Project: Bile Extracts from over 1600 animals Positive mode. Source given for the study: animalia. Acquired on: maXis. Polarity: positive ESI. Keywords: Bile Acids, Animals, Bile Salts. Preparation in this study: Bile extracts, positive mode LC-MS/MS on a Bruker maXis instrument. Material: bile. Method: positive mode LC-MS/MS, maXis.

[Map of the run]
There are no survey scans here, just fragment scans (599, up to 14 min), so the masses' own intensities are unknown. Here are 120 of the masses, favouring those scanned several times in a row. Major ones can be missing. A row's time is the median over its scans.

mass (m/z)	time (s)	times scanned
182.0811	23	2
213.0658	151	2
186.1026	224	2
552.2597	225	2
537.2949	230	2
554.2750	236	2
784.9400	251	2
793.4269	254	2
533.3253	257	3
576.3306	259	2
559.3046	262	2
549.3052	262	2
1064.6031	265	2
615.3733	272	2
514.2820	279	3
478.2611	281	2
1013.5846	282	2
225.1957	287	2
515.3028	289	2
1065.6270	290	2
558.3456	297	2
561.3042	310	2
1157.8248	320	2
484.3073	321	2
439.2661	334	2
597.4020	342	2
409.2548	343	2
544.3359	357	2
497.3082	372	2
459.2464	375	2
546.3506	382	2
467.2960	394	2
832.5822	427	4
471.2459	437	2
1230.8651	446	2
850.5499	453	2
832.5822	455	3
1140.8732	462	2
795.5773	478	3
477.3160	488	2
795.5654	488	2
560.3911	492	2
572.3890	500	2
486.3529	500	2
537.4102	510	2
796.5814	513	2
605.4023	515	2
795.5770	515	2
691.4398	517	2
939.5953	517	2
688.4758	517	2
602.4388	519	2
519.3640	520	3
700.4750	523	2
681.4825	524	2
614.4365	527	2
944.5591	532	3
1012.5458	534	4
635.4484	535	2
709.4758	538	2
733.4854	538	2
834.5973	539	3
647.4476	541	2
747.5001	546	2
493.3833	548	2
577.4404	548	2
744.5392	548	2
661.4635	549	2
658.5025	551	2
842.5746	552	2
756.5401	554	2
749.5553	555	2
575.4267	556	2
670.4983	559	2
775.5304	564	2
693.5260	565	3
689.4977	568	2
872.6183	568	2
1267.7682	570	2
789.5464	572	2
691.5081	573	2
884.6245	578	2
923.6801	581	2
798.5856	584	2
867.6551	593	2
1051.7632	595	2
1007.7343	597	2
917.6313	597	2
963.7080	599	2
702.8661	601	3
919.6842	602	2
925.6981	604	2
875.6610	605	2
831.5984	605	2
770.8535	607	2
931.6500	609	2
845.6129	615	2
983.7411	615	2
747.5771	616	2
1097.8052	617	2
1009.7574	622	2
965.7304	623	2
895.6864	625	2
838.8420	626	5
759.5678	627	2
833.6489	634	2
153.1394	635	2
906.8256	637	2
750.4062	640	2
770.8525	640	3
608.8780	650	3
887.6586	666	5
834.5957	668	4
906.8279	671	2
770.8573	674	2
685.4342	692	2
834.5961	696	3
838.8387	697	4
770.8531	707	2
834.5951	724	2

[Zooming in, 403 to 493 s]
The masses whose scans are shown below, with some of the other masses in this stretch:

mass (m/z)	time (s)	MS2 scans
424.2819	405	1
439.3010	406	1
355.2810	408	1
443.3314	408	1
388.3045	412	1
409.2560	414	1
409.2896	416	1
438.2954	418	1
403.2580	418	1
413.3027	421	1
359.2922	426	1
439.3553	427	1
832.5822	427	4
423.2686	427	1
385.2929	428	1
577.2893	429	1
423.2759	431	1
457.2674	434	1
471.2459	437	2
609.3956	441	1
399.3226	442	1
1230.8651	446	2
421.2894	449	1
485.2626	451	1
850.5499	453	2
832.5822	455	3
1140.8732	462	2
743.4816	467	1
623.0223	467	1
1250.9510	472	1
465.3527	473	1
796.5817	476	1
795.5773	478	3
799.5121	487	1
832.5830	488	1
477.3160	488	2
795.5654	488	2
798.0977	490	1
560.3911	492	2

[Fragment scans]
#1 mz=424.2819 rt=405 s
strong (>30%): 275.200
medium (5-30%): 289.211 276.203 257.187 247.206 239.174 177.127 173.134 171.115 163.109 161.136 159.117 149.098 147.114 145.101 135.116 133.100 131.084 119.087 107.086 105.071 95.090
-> Low-mass fragments fit 159.117 C12H15+, 107.086 C8H11+.

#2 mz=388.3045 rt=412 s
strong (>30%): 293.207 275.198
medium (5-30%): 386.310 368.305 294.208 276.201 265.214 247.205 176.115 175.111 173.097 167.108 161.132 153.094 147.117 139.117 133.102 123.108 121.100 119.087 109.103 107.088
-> Low-mass fragments fit 161.132 C12H17+, 147.117 C11H15+.

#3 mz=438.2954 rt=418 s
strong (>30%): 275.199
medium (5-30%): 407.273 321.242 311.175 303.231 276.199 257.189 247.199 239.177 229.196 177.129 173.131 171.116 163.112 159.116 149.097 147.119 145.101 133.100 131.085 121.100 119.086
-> Low-mass fragments fit 145.101 C11H13+, 131.085 C10H11+.

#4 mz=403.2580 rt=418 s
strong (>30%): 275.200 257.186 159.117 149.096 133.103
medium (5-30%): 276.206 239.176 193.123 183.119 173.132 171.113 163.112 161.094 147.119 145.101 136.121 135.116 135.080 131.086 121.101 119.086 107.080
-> Low-mass fragments fit 159.117 C12H15+, 131.086 C10H11+, 119.086 C9H11+, 107.080 C3H11N2O2+.

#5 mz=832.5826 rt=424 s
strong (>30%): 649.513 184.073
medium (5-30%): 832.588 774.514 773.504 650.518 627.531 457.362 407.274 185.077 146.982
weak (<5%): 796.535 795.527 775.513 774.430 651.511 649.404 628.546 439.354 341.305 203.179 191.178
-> Best ion formula, uncertain: C46H84NNaO8P+.
Peak assignments: 832.588 precursor; 773.504 C43H75NaO8P+ loss of C3H9N; 341.305 C21H41O3+; 146.982 C2H5NaO4P+

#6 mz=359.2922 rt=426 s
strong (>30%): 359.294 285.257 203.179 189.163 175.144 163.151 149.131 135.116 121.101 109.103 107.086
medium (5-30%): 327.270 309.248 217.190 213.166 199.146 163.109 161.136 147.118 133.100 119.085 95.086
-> [M+H-H2O]+ of C24H40O3; probably COC(=O)CC(C)C1CCC2C3CCC4CC(O)CCC4(C)C3CCC12C or a near isomer.

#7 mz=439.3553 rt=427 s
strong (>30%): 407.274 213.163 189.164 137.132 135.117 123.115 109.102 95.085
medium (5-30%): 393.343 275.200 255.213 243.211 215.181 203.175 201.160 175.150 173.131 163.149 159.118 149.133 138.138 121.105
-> Composition C30H47O2+; not identified further.
Peak assignments: 275.200 C18H27O2+; 243.211 C18H27+; 215.181 C16H23+; 213.163 C16H21+; 189.164 C14H21+; 173.131 C13H17+; 163.149 C12H19+; 149.133 C11H17+; 137.132 C10H17+; 135.117 C10H15+; 109.102 C8H13+; 95.085 C7H11+

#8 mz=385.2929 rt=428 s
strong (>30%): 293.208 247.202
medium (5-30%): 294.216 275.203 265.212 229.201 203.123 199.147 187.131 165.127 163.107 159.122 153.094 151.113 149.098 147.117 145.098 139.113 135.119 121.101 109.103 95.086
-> Low-mass fragments fit 151.113 C10H15O+, 147.117 C11H15+, 121.101 C9H13+, 95.086 C7H11+.

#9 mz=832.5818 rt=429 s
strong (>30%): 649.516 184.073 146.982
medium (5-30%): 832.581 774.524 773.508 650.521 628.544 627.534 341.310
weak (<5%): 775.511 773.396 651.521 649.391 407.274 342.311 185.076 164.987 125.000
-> Best ion formula, uncertain: C46H84NNaO8P+.
Peak assignments: 832.581 precursor; 773.508 C43H75NaO8P+ loss of C3H9N; 146.982 C2H5NaO4P+

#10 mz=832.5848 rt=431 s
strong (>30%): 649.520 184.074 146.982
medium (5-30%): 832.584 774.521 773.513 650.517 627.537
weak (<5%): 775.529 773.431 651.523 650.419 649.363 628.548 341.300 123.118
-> Best ion formula, uncertain: C46H84NNaO8P+.
Peak assignments: 832.584 precursor; 773.513 C43H75NaO8P+ loss of C3H9N; 146.982 C2H5NaO4P+

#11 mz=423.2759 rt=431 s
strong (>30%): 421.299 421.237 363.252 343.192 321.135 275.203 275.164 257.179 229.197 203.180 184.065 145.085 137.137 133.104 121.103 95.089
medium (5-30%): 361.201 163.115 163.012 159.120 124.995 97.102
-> Low-mass fragments fit 97.102 C7H13+.

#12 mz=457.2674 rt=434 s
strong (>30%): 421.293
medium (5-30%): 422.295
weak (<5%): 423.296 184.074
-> Best ion formula, uncertain: C29H38NaO3+. Another ion of the same compound would help confirm this. Much of the strong signal is not assigned to this ion.

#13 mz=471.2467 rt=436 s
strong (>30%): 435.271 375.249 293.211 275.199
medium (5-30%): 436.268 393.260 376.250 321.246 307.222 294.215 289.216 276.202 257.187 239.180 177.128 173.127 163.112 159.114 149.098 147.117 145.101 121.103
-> Best ion formula, uncertain: C26H40KO5+. Another ion of the same compound would help confirm this.
Peak assignments: 393.260 C23H37O5+ loss of C3H3K; 293.211 C18H29O3+; 289.216 C19H29O2+; 275.199 C18H27O2+; 239.180 C18H23+; 177.128 C12H17O+; 163.112 C11H15O+; 147.117 C11H15+; 145.101 C11H13+

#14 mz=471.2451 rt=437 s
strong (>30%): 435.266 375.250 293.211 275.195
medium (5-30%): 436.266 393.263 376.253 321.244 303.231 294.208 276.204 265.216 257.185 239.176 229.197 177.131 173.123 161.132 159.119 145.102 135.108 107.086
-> Precursor loses HCl to 435.266. Low-mass fragments fit 107.086 C8H11+.

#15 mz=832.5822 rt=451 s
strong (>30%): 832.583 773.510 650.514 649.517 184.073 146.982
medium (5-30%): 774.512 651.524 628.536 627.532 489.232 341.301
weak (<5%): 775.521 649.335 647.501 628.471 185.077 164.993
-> Best ion formula, uncertain: C46H84NNaO8P+.
Peak assignments: 832.583 precursor; 773.510 C43H75NaO8P+ loss of C3H9N; 146.982 C2H5NaO4P+

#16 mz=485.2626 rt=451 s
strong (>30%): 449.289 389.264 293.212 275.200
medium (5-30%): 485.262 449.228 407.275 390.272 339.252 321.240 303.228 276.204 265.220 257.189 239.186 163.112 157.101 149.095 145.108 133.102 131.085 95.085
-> Precursor loses HCl to 449.289. Low-mass fragments fit 157.101 C12H13+.

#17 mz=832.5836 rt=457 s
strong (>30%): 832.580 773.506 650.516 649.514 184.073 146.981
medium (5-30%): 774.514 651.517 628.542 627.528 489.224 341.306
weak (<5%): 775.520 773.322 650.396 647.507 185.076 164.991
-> Best ion formula, uncertain: C46H84NNaO8P+.
Peak assignments: 832.580 precursor; 773.506 C43H75NaO8P+ loss of C3H9N; 341.306 C21H41O3+; 164.991 C2H7NaO5P+; 146.981 C2H5NaO4P+

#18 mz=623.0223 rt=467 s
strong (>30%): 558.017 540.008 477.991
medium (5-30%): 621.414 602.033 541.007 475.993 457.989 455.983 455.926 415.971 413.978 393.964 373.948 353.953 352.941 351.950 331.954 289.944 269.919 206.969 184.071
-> Reads as inorganic or metal-containing ion.

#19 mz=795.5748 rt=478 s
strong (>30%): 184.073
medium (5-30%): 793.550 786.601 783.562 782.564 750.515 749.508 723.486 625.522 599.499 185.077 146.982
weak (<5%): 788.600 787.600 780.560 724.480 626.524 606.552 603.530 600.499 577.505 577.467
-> Best ion formula, uncertain: C45H81NO8P+.

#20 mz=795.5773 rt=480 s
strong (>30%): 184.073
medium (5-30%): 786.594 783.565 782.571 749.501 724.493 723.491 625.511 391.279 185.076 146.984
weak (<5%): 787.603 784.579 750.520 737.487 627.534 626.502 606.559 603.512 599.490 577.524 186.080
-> Best ion formula, uncertain: C45H81NO8P+.

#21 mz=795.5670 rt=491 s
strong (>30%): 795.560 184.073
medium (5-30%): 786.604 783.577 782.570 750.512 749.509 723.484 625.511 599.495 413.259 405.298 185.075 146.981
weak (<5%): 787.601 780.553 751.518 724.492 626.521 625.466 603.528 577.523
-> Best ion formula, uncertain: C45H81NO8P+.

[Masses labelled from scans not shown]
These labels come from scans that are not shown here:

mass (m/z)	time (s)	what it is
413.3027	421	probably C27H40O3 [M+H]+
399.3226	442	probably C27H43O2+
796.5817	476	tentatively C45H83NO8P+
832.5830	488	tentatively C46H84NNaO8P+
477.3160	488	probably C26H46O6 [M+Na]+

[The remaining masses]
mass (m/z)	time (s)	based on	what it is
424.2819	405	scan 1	unassigned
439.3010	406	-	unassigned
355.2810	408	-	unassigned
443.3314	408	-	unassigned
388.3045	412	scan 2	unassigned
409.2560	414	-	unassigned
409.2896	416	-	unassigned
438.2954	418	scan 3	unassigned
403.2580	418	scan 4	unassigned
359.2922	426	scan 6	likely COC(=O)CC(C)C1CCC2C3CCC4CC(O)CCC4(C)C3CCC12C or an isomer, C24H40O3 [M+H-H2O]+
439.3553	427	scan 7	C30H47O2+
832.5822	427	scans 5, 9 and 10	tentatively C46H84NNaO8P+
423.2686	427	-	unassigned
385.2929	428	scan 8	unassigned
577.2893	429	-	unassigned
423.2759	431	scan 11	unassigned
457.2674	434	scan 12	tentatively C29H38NaO3+ (the spectrum may be mixed)
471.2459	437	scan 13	tentatively C26H40KO5+
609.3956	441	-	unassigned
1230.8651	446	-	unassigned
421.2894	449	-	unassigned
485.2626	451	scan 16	unassigned
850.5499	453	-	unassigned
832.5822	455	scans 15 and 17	tentatively C46H84NNaO8P+
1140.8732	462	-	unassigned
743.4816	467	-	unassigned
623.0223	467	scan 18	probably an inorganic or metal-containing ion
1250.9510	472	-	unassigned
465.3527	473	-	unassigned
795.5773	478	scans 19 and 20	perhaps an isotope peak of C45H81NO8P+
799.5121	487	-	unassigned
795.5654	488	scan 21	perhaps an isotope peak of C45H81NO8P+
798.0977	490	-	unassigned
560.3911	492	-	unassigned